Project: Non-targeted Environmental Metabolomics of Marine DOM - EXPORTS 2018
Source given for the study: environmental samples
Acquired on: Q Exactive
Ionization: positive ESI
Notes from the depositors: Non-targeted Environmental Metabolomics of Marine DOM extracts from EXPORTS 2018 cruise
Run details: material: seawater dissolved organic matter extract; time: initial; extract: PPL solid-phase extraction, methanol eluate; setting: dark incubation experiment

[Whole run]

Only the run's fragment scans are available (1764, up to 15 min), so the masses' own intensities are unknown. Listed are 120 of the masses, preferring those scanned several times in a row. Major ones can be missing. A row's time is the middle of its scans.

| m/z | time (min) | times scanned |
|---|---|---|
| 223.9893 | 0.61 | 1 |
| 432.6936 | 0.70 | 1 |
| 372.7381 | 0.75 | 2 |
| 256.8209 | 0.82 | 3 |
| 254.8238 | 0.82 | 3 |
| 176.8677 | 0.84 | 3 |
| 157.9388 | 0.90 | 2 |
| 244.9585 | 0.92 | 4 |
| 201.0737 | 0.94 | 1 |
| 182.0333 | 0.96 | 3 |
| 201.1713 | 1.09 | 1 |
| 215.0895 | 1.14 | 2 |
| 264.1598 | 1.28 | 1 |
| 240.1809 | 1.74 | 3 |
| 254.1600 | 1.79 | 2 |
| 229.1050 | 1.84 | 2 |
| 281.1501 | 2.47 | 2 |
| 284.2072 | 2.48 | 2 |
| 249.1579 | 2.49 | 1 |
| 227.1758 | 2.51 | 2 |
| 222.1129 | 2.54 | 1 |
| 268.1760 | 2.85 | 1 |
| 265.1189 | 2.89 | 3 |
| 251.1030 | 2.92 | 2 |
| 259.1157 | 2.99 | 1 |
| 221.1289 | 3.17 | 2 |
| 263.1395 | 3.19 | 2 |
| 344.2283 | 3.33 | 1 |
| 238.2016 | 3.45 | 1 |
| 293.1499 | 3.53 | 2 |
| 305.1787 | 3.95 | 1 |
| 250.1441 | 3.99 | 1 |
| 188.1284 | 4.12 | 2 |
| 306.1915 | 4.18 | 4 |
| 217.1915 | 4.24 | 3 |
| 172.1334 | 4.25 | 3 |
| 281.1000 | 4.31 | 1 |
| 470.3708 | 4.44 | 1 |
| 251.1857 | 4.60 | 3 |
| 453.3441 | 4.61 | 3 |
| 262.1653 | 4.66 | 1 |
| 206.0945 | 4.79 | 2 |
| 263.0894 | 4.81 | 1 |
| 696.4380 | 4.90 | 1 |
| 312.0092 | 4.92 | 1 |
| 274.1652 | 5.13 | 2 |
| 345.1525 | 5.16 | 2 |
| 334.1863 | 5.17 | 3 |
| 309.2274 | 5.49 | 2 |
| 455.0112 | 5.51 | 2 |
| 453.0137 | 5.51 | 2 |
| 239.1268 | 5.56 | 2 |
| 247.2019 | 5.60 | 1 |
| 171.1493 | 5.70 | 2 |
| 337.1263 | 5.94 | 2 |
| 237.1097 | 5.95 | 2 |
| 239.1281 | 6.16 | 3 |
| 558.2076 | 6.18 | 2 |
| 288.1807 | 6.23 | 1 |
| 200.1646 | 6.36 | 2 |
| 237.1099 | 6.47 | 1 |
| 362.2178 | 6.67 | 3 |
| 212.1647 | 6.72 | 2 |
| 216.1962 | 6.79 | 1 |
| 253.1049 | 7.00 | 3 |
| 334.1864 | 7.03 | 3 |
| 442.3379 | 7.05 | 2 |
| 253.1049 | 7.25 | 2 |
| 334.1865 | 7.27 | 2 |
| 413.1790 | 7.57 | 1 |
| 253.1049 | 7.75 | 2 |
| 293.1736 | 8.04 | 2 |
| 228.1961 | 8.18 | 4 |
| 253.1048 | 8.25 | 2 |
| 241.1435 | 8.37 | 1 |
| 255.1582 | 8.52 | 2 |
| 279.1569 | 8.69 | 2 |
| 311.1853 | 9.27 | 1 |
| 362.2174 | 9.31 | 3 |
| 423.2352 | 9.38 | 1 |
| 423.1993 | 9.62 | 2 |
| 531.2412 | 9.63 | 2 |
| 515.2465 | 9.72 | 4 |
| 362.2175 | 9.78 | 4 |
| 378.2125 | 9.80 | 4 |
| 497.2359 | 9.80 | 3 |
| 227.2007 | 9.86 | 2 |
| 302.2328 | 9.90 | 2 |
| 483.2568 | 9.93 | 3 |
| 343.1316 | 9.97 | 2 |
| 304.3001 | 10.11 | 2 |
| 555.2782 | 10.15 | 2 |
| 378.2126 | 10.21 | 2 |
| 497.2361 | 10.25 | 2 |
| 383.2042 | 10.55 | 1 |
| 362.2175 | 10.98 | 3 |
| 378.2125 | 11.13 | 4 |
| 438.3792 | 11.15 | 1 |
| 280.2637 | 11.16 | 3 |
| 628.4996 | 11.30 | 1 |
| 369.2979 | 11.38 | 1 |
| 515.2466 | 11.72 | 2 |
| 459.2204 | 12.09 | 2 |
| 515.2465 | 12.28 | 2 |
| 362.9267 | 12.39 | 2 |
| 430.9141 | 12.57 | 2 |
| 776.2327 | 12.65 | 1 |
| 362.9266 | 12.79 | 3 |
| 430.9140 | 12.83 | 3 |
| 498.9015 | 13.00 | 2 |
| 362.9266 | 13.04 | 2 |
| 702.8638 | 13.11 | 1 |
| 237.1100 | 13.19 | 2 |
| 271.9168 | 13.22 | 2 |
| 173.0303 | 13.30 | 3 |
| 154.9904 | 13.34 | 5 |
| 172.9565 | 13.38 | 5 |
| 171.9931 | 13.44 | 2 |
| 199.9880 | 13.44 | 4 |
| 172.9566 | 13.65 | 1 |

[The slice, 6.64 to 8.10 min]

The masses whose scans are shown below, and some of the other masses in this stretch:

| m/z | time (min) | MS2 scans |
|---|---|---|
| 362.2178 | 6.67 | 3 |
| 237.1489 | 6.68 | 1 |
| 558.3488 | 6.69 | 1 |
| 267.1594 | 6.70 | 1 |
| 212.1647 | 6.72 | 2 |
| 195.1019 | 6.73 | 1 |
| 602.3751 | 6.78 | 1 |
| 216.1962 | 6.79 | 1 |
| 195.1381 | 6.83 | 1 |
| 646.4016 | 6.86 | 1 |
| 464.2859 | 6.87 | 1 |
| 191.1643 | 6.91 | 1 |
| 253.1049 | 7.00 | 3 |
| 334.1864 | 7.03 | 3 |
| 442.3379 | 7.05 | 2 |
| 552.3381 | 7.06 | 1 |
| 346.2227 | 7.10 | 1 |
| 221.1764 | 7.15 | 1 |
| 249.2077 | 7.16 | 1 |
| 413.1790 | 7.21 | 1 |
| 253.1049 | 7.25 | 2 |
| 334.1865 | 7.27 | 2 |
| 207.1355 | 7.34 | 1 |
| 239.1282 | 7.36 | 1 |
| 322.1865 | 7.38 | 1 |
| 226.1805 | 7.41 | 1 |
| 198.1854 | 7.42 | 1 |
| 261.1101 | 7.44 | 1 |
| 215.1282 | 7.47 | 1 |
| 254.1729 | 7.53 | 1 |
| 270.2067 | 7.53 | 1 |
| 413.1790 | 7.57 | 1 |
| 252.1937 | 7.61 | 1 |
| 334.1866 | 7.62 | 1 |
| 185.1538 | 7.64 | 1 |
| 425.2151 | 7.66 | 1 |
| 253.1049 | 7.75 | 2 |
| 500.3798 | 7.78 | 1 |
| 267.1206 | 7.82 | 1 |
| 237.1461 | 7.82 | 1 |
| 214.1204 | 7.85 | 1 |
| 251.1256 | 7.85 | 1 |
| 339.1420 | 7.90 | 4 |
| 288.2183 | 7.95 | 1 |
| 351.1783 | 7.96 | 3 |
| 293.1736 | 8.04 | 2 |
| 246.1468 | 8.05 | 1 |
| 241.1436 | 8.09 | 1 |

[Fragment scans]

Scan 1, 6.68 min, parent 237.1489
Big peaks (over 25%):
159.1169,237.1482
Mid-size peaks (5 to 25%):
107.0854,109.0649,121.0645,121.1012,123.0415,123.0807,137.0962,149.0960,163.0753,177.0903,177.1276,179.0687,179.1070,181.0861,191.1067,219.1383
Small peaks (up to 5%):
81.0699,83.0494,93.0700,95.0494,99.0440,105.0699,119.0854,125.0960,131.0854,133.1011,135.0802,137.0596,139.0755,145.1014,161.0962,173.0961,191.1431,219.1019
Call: Ion C14H21O3+, likely [M+H]+ of C14H20O3; structure open. Confidence 0.83.
Peak formulas, by exact mass: 81.0699 C6H9+; 83.0494 C5H7O+; 93.0700 C7H9+; 95.0494 C6H7O+; 99.0440 C5H7O2+; 105.0699 C8H9+; 107.0854 C8H11+; 109.0649 C7H9O+; 119.0854 C9H11+; 121.0645 C8H9O+; 121.1012 C9H13+; 125.0960 C8H13O+; 131.0854 C10H11+; 133.1011 C10H13+; 135.0802 C9H11O+; 137.0596 C8H9O2+; 137.0962 C9H13O+; 139.0755 C8H11O2+ (C6H10O lost); 145.1014 C11H13+ (C3H8O3 lost); 149.0960 C10H13O+ (C4H8O2 lost); 159.1169 C12H15+ (C2H6O3 lost); 161.0962 C11H13O+ (C3H8O2 lost); 163.0753 C10H11O2+ (C4H10O lost); 173.0961 C12H13O+; 177.0903 C11H13O2+ (C3H8O lost); 177.1276 C12H17O+ (C2H4O2 lost); 179.1070 C11H15O2+ (C3H6O lost); 181.0861 C10H13O3+ (C4H8 lost); 191.1067 C12H15O2+ (C2H6O lost); 191.1431 C13H19O+ (CH2O2 lost); 219.1383 C14H19O2+ (H2O lost); 237.1482 precursor
Candidates for C14H20O3 [M+H]+, with the chance of each: 0.21 CC(=O)C=C(C)C12OOC(C=C1C)CC2(C)C; 0.07 CC(=O)C=C(C)C12OC1(C)C1OC1CC2(C)C; 0.05 CC(=O)C=CC12OC1(C)C1(CCC2(C)C)CO1; 0.67 none of these

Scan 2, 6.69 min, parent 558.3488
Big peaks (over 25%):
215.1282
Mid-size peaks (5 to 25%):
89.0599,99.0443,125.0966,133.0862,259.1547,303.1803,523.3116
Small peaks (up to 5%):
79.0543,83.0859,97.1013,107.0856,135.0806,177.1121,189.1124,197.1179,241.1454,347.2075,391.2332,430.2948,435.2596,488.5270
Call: Ion C25H52NO12+, likely [M+NH4]+ of C25H48O12; structure open. Confidence 1.00.
Peak formulas, by exact mass: 89.0599 C4H9O2+; 99.0443 C5H7O2+; 125.0966 C8H13O+; 133.0862 C6H13O3+; 215.1282 C11H19O4+; 259.1547 C13H23O5+; 303.1803 C15H27O6+; 523.3116 C25H47O11+ (H2O + NH3 lost)
Candidates for C25H48O12 [M+NH4]+, with the chance of each: 0.13 O=C(O)CCCCCCCC(=O)OCCOCCOCCOCCOCCOCCOCCOCCO (in silico); 0.09 O=C(CCCCCCCC(=O)OCCOCCOCCOCCO)OCCOCCOCCOCCO (in silico); 0.78 none of these

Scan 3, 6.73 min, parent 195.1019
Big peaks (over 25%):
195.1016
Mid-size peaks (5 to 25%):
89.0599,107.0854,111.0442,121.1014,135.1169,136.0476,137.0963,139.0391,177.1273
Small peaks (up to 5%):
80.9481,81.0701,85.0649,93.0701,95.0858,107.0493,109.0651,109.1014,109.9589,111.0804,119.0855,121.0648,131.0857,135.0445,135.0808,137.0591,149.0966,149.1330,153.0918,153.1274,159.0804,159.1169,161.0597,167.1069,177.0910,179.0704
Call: Ion C11H15O3+, likely [M+H]+ of C11H14O3; structure open. Confidence 0.97.
Peak formulas, by exact mass: 81.0701 C6H9+; 85.0649 C5H9O+; 93.0701 C7H9+; 95.0858 C7H11+; 107.0493 C7H7O+ (C4H8O2 lost); 107.0854 C8H11+ (C3H4O3 lost); 109.0651 C7H9O+ (C4H6O2 lost); 109.1014 C8H13+ (C3H2O3 lost); 111.0442 C6H7O2+ (C5H8O lost); 111.0804 C7H11O+ (C4H4O2 lost); 119.0855 C9H11+ (C2H4O3 lost); 121.0648 C8H9O+ (C3H6O2 lost); 121.1014 C9H13+ (C2H2O3 lost); 131.0857 C10H11+ (CH2O2 + H2O lost); 135.0445 C8H7O2+ (C3H8O lost); 135.0808 C9H11O+ (C2H4O2 lost); 137.0591 C8H9O2+ (C3H6O lost); 137.0963 C9H13O+ (C2H2O2 lost); 139.0391 C7H7O3+ (C4H8 lost); 149.0966 C10H13O+ (CH2O2 lost); 153.0918 C9H13O2+ (C2H2O lost); 159.0804 C11H11O+ (2 H2O lost); 161.0597 C10H9O2+; 167.1069 C10H15O2+ (CO lost); 177.0910 C11H13O2+ (H2O lost); 179.0704 C10H11O3+ (CH4 lost); 195.1016 precursor

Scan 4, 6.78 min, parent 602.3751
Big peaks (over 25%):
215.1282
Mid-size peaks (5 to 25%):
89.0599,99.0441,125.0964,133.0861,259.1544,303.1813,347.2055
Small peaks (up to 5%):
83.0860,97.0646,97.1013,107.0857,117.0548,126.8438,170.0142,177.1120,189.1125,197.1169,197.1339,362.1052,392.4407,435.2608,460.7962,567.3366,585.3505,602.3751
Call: Ion C27H56NO13+, likely [M+NH4]+ of C27H52O13; structure open. Confidence 0.98.
Peak formulas, by exact mass: 89.0599 C4H9O2+; 97.1013 C7H13+; 99.0441 C5H7O2+; 125.0964 C8H13O+; 133.0861 C6H13O3+; 215.1282 C11H19O4+; 259.1544 C13H23O5+; 303.1813 C15H27O6+; 602.3751 precursor
Candidates for C27H52O13 [M+NH4]+, with the chance of each: 0.15 O=C(O)CCCCCCCC(=O)OCCOCCOCCOCCOCCOCCOCCOCCOCCO (in silico); 0.07 O=C(CCCCCCCC(=O)OCCOCCOCCOCCOCCO)OCCOCCOCCOCCO (in silico); 0.78 none of these

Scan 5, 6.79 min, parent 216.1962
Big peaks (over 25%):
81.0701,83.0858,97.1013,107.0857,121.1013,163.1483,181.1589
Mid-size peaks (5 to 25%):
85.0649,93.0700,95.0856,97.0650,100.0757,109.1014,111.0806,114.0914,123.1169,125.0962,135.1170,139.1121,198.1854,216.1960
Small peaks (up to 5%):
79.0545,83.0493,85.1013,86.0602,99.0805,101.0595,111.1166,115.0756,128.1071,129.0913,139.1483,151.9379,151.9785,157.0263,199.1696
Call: Composition C12H26NO2+; not identified further. Confidence 1.00.
Peak formulas, by exact mass: 79.0545 C6H7+; 81.0701 C6H9+; 83.0858 C6H11+; 85.0649 C5H9O+; 93.0700 C7H9+; 95.0856 C7H11+; 97.0650 C6H9O+; 97.1013 C7H13+; 100.0757 C5H10NO+; 107.0857 C8H11+; 109.1014 C8H13+; 111.0806 C7H11O+; 114.0914 C6H12NO+; 115.0756 C6H11O2+; 121.1013 C9H13+; 123.1169 C9H15+; 135.1170 C10H15+; 139.1121 C9H15O+; 163.1483 C12H19+ (2 H2O + NH3 lost); 181.1589 C12H21O+ (H2O + NH3 lost); 198.1854 C12H24NO+ (H2O lost); 199.1696 C12H23O2+ (NH3 lost); 216.1960 precursor

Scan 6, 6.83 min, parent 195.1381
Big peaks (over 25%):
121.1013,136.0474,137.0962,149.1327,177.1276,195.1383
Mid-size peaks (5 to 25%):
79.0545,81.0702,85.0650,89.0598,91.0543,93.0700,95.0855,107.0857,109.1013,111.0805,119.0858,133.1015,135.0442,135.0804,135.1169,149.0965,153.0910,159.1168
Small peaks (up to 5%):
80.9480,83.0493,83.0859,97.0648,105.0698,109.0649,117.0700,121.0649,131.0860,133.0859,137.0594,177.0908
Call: Composition C12H19O2+; not identified further. Confidence 1.00.
Peak formulas, by exact mass: 79.0545 C6H7+; 81.0702 C6H9+; 83.0859 C6H11+; 85.0650 C5H9O+; 91.0543 C7H7+; 93.0700 C7H9+; 95.0855 C7H11+; 97.0648 C6H9O+ (C6H10O lost); 105.0698 C8H9+ (C4H10O2 lost); 107.0857 C8H11+ (C4H8O2 lost); 109.1013 C8H13+ (C4H6O2 lost); 111.0805 C7H11O+ (C5H8O lost); 119.0858 C9H11+ (C3H8O2 lost); 121.1013 C9H13+ (C3H6O2 lost); 131.0860 C10H11+; 133.1015 C10H13+ (C2H6O2 lost); 135.0804 C9H11O+ (C3H8O lost); 135.1169 C10H15+ (C2H4O2 lost); 137.0962 C9H13O+ (C3H6O lost); 149.0965 C10H13O+ (C2H6O lost); 149.1327 C11H17+ (CH2O2 lost); 153.0910 C9H13O2+ (C3H6 lost); 159.1168 C12H15+ (2 H2O lost); 177.1276 C12H17O+ (H2O lost); 195.1383 precursor

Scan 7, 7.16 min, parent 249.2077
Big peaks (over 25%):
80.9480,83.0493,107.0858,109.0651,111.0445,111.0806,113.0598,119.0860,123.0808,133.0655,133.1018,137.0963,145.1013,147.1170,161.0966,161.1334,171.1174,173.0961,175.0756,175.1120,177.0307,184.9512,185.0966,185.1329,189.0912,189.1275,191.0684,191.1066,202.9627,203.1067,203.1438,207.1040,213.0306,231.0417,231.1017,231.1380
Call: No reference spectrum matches. No formula scored well.

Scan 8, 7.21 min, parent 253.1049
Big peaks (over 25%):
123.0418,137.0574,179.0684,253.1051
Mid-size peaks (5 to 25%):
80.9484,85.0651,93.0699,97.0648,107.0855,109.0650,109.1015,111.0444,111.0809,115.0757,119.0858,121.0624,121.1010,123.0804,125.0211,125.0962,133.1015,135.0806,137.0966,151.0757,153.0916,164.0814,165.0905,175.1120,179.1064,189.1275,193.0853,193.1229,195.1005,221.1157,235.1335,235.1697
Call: Ion C11H18NaO5+, likely [M+Na]+ of C11H18O5; structure open. Confidence 0.82.
Peak formulas, by exact mass: 85.0651 C5H9O+; 93.0699 C7H9+; 97.0648 C6H9O+; 107.0855 C8H11+; 109.0650 C7H9O+; 109.1015 C8H13+; 111.0444 C6H7O2+; 111.0809 C7H11O+; 115.0757 C6H11O2+; 119.0858 C9H11+; 121.0624 C6H10NaO+; 121.1010 C9H13+; 123.0418 C5H8NaO2+; 125.0211 C4H6NaO3+; 125.0962 C8H13O+; 133.1015 C10H13+; 135.0806 C9H11O+; 137.0574 C6H10NaO2+; 137.0966 C9H13O+; 151.0757 C9H11O2+; 153.0916 C9H13O2+; 165.0905 C10H13O2+; 179.0684 C8H12NaO3+ (C3H6O2 lost); 179.1064 C11H15O2+; 193.0853 C11H13O3+; 253.1051 precursor

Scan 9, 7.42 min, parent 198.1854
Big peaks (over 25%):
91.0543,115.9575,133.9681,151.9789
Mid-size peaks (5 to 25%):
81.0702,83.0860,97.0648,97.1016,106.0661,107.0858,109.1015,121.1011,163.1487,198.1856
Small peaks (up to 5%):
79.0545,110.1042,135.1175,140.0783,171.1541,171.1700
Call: Composition C12H24NO+; not identified further. Some main peaks are unassigned, so the spectrum may be mixed.

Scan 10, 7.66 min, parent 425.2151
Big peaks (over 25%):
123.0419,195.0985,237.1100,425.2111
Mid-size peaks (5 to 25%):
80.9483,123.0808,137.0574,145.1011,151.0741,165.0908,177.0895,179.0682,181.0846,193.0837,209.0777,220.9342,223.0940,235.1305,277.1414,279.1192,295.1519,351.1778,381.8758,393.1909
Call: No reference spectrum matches. No formula scored well. Fragments with one fitting formula: 145.1011 C11H13+.

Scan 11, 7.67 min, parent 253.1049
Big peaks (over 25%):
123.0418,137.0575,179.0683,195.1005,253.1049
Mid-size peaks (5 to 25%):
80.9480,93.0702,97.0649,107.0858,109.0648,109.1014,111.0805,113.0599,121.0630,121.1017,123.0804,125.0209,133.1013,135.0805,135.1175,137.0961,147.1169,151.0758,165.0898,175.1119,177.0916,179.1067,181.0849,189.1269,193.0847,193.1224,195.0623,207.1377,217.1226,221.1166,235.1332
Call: Ion C11H18NaO5+, likely [M+Na]+ of C11H18O5; structure open. Confidence 0.82.
Peak formulas, by exact mass: 93.0702 C7H9+; 97.0649 C6H9O+; 107.0858 C8H11+; 109.0648 C7H9O+; 109.1014 C8H13+; 111.0805 C7H11O+; 113.0599 C6H9O2+; 121.0630 C6H10NaO+; 121.1017 C9H13+; 123.0418 C5H8NaO2+; 125.0209 C4H6NaO3+; 133.1013 C10H13+; 135.0805 C9H11O+; 135.1175 C10H15+; 137.0575 C6H10NaO2+; 137.0961 C9H13O+; 151.0758 C9H11O2+; 177.0916 C11H13O2+; 179.0683 C8H12NaO3+ (C3H6O2 lost); 179.1067 C11H15O2+; 193.0847 C9H14NaO3+ (C2H4O2 lost); 195.0623 C8H12NaO4+ (C3H6O lost); 253.1049 precursor

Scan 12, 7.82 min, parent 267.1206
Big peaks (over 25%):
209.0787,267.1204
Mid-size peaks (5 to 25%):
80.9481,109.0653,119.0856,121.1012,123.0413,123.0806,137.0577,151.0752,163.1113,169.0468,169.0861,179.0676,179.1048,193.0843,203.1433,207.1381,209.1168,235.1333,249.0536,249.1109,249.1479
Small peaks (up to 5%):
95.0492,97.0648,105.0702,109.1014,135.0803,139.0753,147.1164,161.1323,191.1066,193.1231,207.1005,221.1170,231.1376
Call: Ion C12H20NaO5+, likely [M+Na]+ of C12H20O5; structure open. Confidence 0.81.
Peak formulas, by exact mass: 95.0492 C6H7O+; 97.0648 C6H9O+; 105.0702 C8H9+; 109.0653 C7H9O+; 109.1014 C8H13+; 119.0856 C9H11+; 121.1012 C9H13+; 123.0413 C5H8NaO2+; 135.0803 C9H11O+; 137.0577 C6H10NaO2+; 139.0753 C8H11O2+; 147.1164 C11H15+; 151.0752 C9H11O2+; 163.1113 C11H15O+; 169.0468 C6H10NaO4+ (C6H10O lost); 169.0861 C9H13O3+ (C3H7NaO2 lost); 179.0676 C8H12NaO3+ (C4H8O2 lost); 179.1048 C9H16NaO2+ (C3H4O3 lost); 191.1066 C12H15O2+; 193.0843 C9H14NaO3+ (C3H6O2 lost); 193.1231 C12H17O2+; 209.0787 C9H14NaO4+ (C3H6O lost); 209.1168 C12H17O3+; 249.1109 C12H18NaO4+ (H2O lost); 267.1204 precursor

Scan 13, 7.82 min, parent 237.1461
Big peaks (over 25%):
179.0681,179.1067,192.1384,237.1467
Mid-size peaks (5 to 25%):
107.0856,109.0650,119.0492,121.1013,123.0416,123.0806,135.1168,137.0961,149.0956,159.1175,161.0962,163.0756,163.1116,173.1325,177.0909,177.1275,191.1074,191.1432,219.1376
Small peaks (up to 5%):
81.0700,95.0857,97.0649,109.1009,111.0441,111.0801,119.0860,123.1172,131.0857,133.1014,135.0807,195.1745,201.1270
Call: Ion formula probably C12H22NaO3+. The call may need more than this one scan.

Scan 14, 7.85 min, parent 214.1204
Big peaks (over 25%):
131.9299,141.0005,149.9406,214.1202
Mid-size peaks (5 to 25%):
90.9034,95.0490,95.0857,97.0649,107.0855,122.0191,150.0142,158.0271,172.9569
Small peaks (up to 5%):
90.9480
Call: Composition C12H17NNaO+; not identified further. This ion alone may not settle the call. Some main peaks are unassigned, so the spectrum may be mixed.

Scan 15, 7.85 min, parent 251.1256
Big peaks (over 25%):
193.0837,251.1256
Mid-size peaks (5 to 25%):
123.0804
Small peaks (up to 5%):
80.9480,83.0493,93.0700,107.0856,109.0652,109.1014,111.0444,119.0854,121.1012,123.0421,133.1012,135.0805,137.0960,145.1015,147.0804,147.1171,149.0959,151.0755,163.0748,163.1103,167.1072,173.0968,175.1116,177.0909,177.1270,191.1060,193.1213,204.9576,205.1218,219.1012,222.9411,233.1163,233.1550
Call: Ion formula probably C12H20NaO4+. Confidence 0.83.
Peak formulas, by exact mass: 83.0493 C5H7O+; 121.1012 C9H13+; 145.1015 C11H13+; 177.0909 C11H13O2+; 191.1060 C12H15O2+; 193.0837 C9H14NaO3+ (C3H6O lost); 251.1256 precursor

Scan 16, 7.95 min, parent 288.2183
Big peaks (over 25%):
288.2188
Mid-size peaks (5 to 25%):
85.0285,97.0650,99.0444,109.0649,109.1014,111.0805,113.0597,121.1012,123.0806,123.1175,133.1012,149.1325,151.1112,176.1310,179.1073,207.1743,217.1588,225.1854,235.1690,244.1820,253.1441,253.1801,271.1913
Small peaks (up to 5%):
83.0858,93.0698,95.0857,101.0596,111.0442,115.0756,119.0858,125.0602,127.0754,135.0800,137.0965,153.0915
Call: Ion C15H30NO4+, likely [M+NH4]+ of C15H26O4; structure open. A better scan would help confirm this. Confidence 0.71.
Peak formulas, by exact mass: 83.0858 C6H11+; 85.0285 C4H5O2+; 93.0698 C7H9+; 95.0857 C7H11+; 97.0650 C6H9O+; 99.0444 C5H7O2+; 101.0596 C5H9O2+; 109.0649 C7H9O+; 109.1014 C8H13+; 111.0442 C6H7O2+; 111.0805 C7H11O+; 113.0597 C6H9O2+; 115.0756 C6H11O2+; 119.0858 C9H11+; 121.1012 C9H13+; 123.1175 C9H15+; 125.0602 C7H9O2+; 127.0754 C7H11O2+; 133.1012 C10H13+; 135.0800 C9H11O+; 137.0965 C9H13O+; 149.1325 C11H17+; 151.1112 C10H15O+; 153.0915 C9H13O2+; 207.1743 C14H23O+; 217.1588 C15H21O+; 225.1854 C14H25O2+ (CH5NO2 lost); 235.1690 C15H23O2+ (2 H2O + NH3 lost); 253.1801 C15H25O3+ (H2O + NH3 lost); 271.1913 C15H27O4+ (NH3 lost); 288.2188 precursor

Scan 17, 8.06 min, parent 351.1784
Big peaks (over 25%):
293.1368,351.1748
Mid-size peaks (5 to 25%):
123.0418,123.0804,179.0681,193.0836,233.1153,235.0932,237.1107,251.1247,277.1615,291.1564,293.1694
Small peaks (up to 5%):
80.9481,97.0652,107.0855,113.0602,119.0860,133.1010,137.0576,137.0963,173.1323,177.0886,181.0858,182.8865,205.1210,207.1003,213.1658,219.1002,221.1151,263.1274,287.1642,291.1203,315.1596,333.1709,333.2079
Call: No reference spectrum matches. Ranked ion formulas (unconfirmed): C17H28NaO6+ 0.09. Fragments with one fitting formula: 173.1323 C13H17+, 137.0963 C9H13O+, 119.0860 C9H11+, 113.0602 C6H9O2+, 107.0855 C8H11+, 97.0652 C6H9O+.

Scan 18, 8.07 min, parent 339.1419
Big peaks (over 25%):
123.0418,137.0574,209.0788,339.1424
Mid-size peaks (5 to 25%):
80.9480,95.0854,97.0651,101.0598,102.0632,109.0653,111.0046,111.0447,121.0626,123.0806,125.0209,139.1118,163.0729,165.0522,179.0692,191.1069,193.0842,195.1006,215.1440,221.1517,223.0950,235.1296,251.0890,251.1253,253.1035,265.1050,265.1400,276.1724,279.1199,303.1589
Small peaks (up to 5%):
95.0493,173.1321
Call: Ion C15H24NaO7+, likely [M+Na]+ of C15H24O7; structure open. Confidence 0.86.
Peak formulas, by exact mass: 95.0493 C6H7O+; 95.0854 C7H11+; 97.0651 C6H9O+; 101.0598 C5H9O2+; 109.0653 C7H9O+; 111.0046 C3H4NaO3+; 111.0447 C6H7O2+; 121.0626 C6H10NaO+; 123.0418 C5H8NaO2+; 125.0209 C4H6NaO3+; 137.0574 C6H10NaO2+; 139.1118 C9H15O+; 163.0729 C8H12NaO2+; 165.0522 C7H10NaO3+; 173.1321 C13H17+; 191.1069 C12H15O2+; 193.0842 C9H14NaO3+; 209.0788 C9H14NaO4+; 221.1517 C12H22NaO2+; 223.0950 C10H16NaO4+; 251.0890 C11H16NaO5+ (C4H8O2 lost); 251.1253 C12H20NaO4+ (C3H4O3 lost); 265.1050 C12H18NaO5+ (C3H6O2 lost); 279.1199 C13H20NaO5+ (C2H4O2 lost); 339.1424 precursor

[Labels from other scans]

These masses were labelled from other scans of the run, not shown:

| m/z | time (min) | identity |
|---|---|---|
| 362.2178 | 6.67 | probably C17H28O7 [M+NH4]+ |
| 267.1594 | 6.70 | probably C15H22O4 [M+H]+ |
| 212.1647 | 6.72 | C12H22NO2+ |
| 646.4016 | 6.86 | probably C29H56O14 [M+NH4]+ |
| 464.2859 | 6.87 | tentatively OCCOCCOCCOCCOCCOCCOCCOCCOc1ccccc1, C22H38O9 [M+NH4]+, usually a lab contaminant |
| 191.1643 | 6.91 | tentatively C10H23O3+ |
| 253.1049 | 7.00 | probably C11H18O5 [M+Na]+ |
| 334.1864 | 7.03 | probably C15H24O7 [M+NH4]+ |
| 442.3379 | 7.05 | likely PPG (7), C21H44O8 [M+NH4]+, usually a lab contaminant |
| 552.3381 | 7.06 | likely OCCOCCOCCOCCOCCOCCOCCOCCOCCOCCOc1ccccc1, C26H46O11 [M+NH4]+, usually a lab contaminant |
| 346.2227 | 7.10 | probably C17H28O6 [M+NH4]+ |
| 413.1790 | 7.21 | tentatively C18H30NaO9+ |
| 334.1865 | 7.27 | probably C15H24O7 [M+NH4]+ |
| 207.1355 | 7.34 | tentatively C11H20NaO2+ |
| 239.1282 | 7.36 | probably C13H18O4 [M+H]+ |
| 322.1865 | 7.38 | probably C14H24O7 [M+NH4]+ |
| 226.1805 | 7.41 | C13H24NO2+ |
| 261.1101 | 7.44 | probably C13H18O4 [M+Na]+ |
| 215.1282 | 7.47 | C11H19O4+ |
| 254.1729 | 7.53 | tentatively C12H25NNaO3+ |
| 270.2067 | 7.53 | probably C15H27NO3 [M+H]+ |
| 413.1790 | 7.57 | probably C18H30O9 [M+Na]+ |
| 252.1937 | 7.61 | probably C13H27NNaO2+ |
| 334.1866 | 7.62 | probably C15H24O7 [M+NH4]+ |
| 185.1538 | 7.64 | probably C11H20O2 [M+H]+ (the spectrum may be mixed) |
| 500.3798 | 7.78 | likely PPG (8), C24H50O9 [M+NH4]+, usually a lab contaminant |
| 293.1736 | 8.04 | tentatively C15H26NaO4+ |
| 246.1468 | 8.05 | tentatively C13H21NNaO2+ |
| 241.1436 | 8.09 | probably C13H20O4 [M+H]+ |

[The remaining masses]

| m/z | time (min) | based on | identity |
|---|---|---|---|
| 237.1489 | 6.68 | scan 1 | probably C14H20O3 [M+H]+ |
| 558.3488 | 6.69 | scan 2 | probably C25H48O12 [M+NH4]+ |
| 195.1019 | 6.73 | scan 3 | probably C11H14O3 [M+H]+ |
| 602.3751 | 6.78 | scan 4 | probably C27H52O13 [M+NH4]+ |
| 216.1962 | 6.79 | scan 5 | C12H26NO2+ |
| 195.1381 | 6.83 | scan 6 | C12H19O2+ |
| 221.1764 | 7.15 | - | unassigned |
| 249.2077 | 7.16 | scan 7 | unassigned |
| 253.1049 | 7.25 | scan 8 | probably C11H18O5 [M+Na]+ |
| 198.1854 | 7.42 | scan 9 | probably C12H24NO+ (the spectrum may be mixed) |
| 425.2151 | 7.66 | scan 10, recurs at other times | unassigned (perhaps background, or a peak's tail) |
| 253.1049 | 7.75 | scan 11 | probably C11H18O5 [M+Na]+ |
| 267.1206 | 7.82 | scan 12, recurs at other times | probably C12H20O5 [M+Na]+ (perhaps background, or a peak's tail) |
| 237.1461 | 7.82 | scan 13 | tentatively C12H22NaO3+ |
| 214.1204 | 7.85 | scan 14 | probably C12H17NNaO+ (the spectrum may be mixed) |
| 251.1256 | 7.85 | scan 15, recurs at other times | tentatively C12H20NaO4+ (perhaps background, or a peak's tail) |
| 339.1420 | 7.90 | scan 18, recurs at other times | probably C15H24O7 [M+Na]+ (perhaps background, or a peak's tail) |
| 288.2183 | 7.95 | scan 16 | probably C15H26O4 [M+NH4]+ |
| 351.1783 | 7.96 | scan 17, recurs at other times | unassigned (perhaps background, or a peak's tail) |